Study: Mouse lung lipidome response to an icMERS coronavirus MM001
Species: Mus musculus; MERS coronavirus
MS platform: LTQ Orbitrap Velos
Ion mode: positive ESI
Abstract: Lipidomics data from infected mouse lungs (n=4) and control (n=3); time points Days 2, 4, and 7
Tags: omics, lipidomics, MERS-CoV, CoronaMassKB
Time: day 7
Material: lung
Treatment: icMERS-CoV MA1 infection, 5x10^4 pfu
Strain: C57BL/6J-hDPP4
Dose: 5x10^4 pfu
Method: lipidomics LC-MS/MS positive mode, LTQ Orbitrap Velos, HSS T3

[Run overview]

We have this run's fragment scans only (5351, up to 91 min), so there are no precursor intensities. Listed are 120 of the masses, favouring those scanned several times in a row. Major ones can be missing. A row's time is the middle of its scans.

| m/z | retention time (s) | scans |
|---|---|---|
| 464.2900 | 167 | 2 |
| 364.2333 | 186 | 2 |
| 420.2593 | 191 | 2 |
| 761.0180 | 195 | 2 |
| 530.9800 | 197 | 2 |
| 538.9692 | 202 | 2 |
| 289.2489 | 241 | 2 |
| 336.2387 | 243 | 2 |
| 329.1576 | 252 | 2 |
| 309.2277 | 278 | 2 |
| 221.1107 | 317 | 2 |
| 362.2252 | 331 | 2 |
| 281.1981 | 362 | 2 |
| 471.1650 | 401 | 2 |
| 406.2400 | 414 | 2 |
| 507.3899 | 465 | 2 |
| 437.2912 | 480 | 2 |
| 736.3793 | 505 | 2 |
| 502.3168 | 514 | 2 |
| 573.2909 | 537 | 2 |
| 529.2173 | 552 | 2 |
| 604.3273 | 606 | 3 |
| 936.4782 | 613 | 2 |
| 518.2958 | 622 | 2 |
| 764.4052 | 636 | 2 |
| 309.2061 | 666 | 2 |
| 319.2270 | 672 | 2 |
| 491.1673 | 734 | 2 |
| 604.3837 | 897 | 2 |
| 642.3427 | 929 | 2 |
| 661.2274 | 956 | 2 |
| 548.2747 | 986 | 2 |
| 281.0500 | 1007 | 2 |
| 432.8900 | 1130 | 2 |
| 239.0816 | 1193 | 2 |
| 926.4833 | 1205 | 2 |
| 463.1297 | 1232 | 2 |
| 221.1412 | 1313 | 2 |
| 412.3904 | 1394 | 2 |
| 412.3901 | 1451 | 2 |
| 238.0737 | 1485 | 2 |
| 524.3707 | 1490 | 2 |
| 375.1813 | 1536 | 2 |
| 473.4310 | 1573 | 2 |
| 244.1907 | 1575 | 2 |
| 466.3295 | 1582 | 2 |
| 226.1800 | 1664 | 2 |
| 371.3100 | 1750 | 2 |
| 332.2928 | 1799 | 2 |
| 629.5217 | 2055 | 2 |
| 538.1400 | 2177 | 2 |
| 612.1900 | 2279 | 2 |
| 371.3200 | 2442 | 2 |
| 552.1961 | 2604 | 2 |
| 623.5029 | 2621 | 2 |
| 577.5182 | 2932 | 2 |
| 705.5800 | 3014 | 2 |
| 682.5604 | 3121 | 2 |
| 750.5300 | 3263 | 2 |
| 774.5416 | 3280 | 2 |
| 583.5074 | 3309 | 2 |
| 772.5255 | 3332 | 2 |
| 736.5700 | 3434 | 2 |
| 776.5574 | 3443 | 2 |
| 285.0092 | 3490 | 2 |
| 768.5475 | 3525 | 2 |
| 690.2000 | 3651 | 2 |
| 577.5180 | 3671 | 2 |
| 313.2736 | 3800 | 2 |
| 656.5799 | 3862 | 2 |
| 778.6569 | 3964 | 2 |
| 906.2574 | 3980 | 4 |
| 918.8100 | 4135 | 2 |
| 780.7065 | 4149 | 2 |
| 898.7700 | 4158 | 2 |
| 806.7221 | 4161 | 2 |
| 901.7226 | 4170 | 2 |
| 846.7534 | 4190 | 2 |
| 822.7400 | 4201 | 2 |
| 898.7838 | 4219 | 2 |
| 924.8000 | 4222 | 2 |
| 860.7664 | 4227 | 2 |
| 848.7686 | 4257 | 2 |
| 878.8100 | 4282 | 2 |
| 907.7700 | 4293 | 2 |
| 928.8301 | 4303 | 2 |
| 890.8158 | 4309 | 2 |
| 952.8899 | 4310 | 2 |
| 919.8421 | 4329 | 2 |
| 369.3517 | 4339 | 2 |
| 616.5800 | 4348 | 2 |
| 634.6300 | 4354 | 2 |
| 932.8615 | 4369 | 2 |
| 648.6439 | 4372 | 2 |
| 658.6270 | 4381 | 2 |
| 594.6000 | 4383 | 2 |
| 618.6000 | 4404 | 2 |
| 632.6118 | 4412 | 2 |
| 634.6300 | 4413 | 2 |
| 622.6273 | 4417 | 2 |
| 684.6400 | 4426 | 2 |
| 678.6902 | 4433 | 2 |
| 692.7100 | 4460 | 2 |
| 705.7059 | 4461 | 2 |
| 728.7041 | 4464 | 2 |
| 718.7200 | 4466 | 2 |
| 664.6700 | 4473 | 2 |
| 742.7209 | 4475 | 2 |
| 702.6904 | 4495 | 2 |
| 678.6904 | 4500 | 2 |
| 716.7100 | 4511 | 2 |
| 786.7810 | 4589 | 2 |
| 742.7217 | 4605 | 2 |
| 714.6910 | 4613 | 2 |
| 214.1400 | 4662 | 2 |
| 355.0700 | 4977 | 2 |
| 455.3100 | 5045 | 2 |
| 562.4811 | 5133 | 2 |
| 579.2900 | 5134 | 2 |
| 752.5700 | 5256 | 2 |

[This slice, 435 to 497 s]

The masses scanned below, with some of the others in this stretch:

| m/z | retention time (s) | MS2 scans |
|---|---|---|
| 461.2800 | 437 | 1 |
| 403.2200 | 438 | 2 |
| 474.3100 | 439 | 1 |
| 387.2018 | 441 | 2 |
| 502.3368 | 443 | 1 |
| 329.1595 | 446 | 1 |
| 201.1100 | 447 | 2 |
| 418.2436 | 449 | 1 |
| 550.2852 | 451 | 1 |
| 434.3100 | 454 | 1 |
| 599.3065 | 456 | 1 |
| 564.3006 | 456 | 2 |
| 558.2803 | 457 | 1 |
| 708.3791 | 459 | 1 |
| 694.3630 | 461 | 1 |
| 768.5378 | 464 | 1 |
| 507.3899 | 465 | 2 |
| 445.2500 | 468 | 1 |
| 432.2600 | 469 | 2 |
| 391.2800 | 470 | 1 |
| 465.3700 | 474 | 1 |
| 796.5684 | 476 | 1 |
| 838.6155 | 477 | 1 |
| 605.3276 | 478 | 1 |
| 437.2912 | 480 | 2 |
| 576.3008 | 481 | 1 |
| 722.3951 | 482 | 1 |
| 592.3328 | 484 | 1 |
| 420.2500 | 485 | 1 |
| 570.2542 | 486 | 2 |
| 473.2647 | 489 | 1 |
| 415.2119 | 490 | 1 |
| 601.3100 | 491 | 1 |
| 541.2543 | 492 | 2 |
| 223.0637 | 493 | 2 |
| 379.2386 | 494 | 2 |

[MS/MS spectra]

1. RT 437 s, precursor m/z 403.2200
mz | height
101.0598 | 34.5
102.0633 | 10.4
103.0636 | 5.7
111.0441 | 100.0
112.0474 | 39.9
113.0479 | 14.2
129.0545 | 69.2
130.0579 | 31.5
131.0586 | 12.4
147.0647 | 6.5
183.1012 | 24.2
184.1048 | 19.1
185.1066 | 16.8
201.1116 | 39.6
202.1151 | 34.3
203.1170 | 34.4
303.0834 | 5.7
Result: Probably not a sample metabolite as such: magnesium adduct ion, MgC16H35N4O4S+. (p = 0.52)

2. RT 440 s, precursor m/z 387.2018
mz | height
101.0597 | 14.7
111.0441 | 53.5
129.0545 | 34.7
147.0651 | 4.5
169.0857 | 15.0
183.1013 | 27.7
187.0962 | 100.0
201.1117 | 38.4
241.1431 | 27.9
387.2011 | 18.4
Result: Likely formula C19H30O8 ([M+H]+, ion C19H31O8+). (p = 0.88).
Peaks:
  m/z 101.0597 C5H9O2+
  m/z 111.0441 C6H7O2+
  m/z 129.0545 C6H9O3+
  m/z 147.0651 C6H11O4+
  m/z 169.0857 C9H13O3+
  m/z 183.1013 C10H15O3+
  m/z 187.0962 C9H15O4+
  m/z 201.1117 C10H17O4+
  m/z 241.1431 C13H21O4+
  m/z 387.2011 C19H31O8+ precursor

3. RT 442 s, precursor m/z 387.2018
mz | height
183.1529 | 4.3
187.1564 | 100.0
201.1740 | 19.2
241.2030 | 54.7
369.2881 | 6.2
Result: Ion formula C19H31O8+; adduct and structure open. This scan alone may not settle the call. Some main peaks are unassigned, so the spectrum may be mixed.

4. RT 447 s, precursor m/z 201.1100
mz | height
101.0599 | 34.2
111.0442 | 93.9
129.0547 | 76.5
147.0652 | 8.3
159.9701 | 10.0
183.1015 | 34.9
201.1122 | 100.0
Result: Ion formula C10H17O4+; adduct and structure open. (p = 1.00).
Peaks:
  m/z 101.0599 C5H9O2+
  m/z 111.0442 C6H7O2+ loss of C4H10O2
  m/z 129.0547 C6H9O3+ loss of C4H8O
  m/z 147.0652 C6H11O4+ loss of C4H6
  m/z 183.1015 C10H15O3+ loss of H2O
  m/z 201.1122 C10H17O4+ precursor
Chance of each structure:
  0.43 1,6-dioxacyclododecane-7,12-dione, O=C1CCCCC(=O)OCCCCO1 as [M+H]+
  0.07 2-methyl-1,5-dioxacycloundecane-6,11-dione, CC1CCOC(=O)CCCCC(=O)O1 as [M+H]+
  0.06 6-(2-hydroxybutoxy)-6-oxohexanoic acid, CCC(O)COC(=O)CCCCC(=O)O as [M+H-H2O]+
  0.05 3-methyl-1,5-dioxacycloundecane-6,11-dione, CC1COC(=O)CCCCC(=O)OC1 as [M+H]+
  0.04 2,3-dimethyl-1,4-dioxecane-5,10-dione, CC1OC(=O)CCCCC(=O)OC1C as [M+H]+
  0.35 not listed

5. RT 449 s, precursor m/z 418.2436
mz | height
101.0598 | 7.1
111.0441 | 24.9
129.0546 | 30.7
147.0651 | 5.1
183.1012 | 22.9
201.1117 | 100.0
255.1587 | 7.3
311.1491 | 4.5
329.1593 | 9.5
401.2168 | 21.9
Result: Ion formula C20H36NO8+; adduct and structure open. (p = 1.00).
Peaks:
  m/z 101.0598 C5H9O2+
  m/z 111.0441 C6H7O2+
  m/z 129.0546 C6H9O3+
  m/z 147.0651 C6H11O4+
  m/z 183.1012 C10H15O3+
  m/z 201.1117 C10H17O4+
  m/z 255.1587 C14H23O4+
  m/z 329.1593 C16H25O7+ loss of C4H11NO
  m/z 401.2168 C20H33O8+ loss of NH3

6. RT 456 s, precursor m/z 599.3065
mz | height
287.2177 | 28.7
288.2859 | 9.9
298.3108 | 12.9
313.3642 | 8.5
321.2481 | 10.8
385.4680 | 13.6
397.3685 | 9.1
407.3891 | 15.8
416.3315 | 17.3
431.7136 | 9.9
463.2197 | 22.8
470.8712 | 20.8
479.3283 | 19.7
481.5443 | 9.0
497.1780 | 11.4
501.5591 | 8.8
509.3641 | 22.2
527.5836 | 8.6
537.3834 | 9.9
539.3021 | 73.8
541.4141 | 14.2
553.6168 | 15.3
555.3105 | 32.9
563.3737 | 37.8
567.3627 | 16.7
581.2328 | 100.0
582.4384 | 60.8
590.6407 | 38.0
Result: Best ion formula, uncertain: C31H43N4O8+. This ion alone may not settle the call.

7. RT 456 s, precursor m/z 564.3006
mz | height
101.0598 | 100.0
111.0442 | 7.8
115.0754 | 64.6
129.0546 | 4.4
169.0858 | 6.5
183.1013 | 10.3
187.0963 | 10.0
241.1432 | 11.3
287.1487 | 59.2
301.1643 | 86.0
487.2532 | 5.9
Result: Likely formula C26H42O12 ([M+NH4]+, ion C26H46NO12+). (p = 0.95).
Peaks:
  m/z 101.0598 C5H9O2+
  m/z 111.0442 C6H7O2+
  m/z 115.0754 C6H11O2+
  m/z 129.0546 C6H9O3+
  m/z 169.0858 C9H13O3+
  m/z 183.1013 C10H15O3+
  m/z 187.0963 C9H15O4+
  m/z 241.1432 C13H21O4+
  m/z 287.1487 C14H23O6+
  m/z 301.1643 C15H25O6+
  m/z 487.2532 C24H39O10+ loss of C2H7NO2

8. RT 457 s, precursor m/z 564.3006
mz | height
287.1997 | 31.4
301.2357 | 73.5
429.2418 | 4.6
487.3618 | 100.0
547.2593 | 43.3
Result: Ion formula C26H46NO12+; adduct and structure open. This scan alone may not settle the call.

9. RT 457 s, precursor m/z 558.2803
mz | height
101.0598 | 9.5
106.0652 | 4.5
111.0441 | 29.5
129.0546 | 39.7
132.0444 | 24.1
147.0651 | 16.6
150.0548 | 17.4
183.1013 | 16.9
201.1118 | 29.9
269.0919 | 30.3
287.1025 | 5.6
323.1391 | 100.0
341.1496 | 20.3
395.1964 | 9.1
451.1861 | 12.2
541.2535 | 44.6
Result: Likely formula C29H36N2O8 ([M+NH4]+, ion C29H40N3O8+). (p = 0.80).
Peaks:
  m/z 101.0598 C5H9O2+
  m/z 106.0652 C7H8N+
  m/z 111.0441 C6H7O2+
  m/z 129.0546 C6H9O3+
  m/z 132.0444 C8H6NO+
  m/z 147.0651 C6H11O4+
  m/z 150.0548 C8H8NO2+
  m/z 183.1013 C10H15O3+
  m/z 201.1118 C10H17O4+
  m/z 269.0919 C15H13N2O3+
  m/z 287.1025 C15H15N2O4+
  m/z 323.1391 C19H19N2O3+
  m/z 341.1496 C19H21N2O4+
  m/z 395.1964 C23H27N2O4+
  m/z 541.2535 C29H37N2O8+ loss of NH3

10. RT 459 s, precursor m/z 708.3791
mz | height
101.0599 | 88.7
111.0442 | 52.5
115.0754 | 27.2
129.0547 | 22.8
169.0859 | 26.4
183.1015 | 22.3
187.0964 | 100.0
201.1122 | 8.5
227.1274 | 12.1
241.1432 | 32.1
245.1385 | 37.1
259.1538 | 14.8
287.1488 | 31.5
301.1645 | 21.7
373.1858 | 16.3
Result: Likely formula C33H54O15 ([M+NH4]+, ion C33H58NO15+). (p = 0.96).
Peaks:
  m/z 101.0599 C5H9O2+
  m/z 111.0442 C6H7O2+
  m/z 115.0754 C6H11O2+
  m/z 129.0547 C6H9O3+
  m/z 169.0859 C9H13O3+
  m/z 183.1015 C10H15O3+
  m/z 187.0964 C9H15O4+
  m/z 201.1122 C10H17O4+
  m/z 227.1274 C12H19O4+
  m/z 241.1432 C13H21O4+
  m/z 245.1385 C12H21O5+
  m/z 259.1538 C13H23O5+
  m/z 287.1488 C14H23O6+
  m/z 301.1645 C15H25O6+
  m/z 373.1858 C18H29O8+

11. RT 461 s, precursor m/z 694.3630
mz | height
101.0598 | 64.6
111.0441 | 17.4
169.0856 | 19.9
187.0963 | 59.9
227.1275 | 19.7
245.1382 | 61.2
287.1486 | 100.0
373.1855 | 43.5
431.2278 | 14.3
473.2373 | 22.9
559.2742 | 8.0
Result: Formula candidates: C32H56NO15+ 0.28.

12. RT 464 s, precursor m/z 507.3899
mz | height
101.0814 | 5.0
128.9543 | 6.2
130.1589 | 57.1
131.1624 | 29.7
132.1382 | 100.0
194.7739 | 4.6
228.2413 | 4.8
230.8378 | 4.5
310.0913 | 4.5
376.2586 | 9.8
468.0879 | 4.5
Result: By mass alone: 132.1382 C7H18NO+, 130.1589 C8H20N+.

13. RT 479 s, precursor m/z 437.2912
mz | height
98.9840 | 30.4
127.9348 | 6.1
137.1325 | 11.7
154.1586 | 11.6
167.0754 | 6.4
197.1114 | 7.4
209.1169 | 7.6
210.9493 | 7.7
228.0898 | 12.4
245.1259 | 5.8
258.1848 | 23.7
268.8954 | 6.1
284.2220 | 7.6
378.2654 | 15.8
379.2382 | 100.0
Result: By mass alone: 154.1586 C10H20N+, 137.1325 C10H17+.

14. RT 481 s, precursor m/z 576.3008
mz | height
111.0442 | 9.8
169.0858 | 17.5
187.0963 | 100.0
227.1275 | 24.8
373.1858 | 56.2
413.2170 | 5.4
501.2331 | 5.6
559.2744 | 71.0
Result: Likely formula C27H42O12 ([M+NH4]+, ion C27H46NO12+). (p = 0.91).
Peaks:
  m/z 111.0442 C6H7O2+
  m/z 169.0858 C9H13O3+
  m/z 187.0963 C9H15O4+
  m/z 227.1275 C12H19O4+
  m/z 373.1858 C18H29O8+
  m/z 413.2170 C21H33O8+
  m/z 501.2331 C24H37O11+ loss of C3H9NO
  m/z 559.2744 C27H43O12+ loss of NH3

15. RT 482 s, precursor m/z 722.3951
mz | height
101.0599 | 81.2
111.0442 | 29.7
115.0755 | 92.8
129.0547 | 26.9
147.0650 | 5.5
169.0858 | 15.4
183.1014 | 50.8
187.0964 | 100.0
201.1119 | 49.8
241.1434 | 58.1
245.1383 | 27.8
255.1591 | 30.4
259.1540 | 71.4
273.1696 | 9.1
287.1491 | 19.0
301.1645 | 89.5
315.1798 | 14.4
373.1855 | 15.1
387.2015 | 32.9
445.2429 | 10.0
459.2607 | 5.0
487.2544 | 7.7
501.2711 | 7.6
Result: Likely formula C34H56O15 ([M+NH4]+, ion C34H60NO15+). (p = 0.96).
Peaks:
  m/z 101.0599 C5H9O2+
  m/z 111.0442 C6H7O2+
  m/z 115.0755 C6H11O2+
  m/z 129.0547 C6H9O3+
  m/z 147.0650 C6H11O4+
  m/z 169.0858 C9H13O3+
  m/z 183.1014 C10H15O3+
  m/z 187.0964 C9H15O4+
  m/z 201.1119 C10H17O4+
  m/z 241.1434 C13H21O4+
  m/z 245.1383 C12H21O5+
  m/z 255.1591 C14H23O4+
  m/z 259.1540 C13H23O5+
  m/z 273.1696 C14H25O5+
  m/z 287.1491 C14H23O6+
  m/z 301.1645 C15H25O6+
  m/z 315.1798 C16H27O6+
  m/z 373.1855 C18H29O8+
  m/z 387.2015 C19H31O8+
  m/z 445.2429 C22H37O9+
  m/z 459.2607 C23H39O9+
  m/z 487.2544 C24H39O10+
  m/z 501.2711 C25H41O10+

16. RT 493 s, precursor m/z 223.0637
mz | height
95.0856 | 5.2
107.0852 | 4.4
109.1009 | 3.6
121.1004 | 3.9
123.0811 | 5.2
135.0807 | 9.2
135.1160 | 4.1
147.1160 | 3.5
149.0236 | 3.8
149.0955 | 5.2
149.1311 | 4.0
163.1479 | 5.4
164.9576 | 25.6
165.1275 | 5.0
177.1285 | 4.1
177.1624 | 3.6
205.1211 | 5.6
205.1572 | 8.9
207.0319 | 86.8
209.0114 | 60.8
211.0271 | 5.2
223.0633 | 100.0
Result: By mass alone: 135.0807 C9H11O+, 107.0852 C8H11+, 95.0856 C7H11+.

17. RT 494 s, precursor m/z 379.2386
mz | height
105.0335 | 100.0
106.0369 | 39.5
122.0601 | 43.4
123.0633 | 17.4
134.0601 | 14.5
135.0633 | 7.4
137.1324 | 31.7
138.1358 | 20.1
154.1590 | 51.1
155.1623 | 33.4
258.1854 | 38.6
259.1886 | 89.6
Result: Likely formula C24H30N2O2 ([M+H]+, ion C24H31N2O2+). (p = 0.96). Likely class: Benzene and substituted derivatives.
Peaks:
  m/z 105.0335 C7H5O+
  m/z 122.0601 C7H8NO+
  m/z 134.0601 C8H8NO+
  m/z 137.1324 C10H17+
  m/z 154.1590 C10H20N+
  m/z 258.1854 C17H24NO+
Chance of each structure for C24H30N2O2 [M+H]+:
  0.37 N-[(5-benzamido-1,3,3-trimethylcyclohexyl)methyl]benzamide, CC1(C)CC(NC(=O)c2ccccc2)CC(C)(CNC(=O)c2ccccc2)C1
  0.04 N-[4-(2-benzamidopropan-2-yl)-1-methylcyclohexyl]benzamide, CC1(NC(=O)c2ccccc2)CCC(C(C)(C)NC(=O)c2ccccc2)CC1
  0.59 not listed

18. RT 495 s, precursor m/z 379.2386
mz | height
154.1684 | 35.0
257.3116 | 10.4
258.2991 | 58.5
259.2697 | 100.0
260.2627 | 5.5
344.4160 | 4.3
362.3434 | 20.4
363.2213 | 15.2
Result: Ion formula C24H31N2O2+; adduct and structure open. This scan alone may not settle the call. Some main peaks are unassigned, so the spectrum may be mixed.

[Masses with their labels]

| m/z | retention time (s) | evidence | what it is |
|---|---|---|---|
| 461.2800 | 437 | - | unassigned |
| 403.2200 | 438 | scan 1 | probably a magnesium adduct ion |
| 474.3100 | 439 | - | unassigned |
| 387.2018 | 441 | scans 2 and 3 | probably C19H30O8 [M+H]+ |
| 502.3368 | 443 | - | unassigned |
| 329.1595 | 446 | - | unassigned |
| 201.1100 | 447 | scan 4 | C10H17O4+ |
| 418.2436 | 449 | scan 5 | C20H36NO8+ |
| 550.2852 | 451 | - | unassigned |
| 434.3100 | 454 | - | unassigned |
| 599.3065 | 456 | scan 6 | tentatively C31H43N4O8+ |
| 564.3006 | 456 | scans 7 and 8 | probably C26H42O12 [M+NH4]+ |
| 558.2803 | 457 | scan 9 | probably C29H36N2O8 [M+NH4]+ |
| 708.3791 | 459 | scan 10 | probably C33H54O15 [M+NH4]+ |
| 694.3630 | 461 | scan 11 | unassigned |
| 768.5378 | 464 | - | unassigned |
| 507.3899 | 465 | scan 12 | unassigned |
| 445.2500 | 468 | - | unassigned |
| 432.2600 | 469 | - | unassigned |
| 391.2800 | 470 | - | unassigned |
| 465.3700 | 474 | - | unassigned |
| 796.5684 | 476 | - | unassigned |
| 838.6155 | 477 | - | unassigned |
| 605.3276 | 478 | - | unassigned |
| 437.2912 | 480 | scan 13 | unassigned |
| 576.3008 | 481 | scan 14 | probably C27H42O12 [M+NH4]+ |
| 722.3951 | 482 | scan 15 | probably C34H56O15 [M+NH4]+ |
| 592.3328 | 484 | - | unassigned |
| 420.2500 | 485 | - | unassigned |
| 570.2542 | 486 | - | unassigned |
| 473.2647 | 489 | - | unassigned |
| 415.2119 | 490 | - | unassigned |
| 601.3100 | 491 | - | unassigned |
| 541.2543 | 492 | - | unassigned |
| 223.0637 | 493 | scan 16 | unassigned |
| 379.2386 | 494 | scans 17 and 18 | probably C24H30N2O2 [M+H]+ |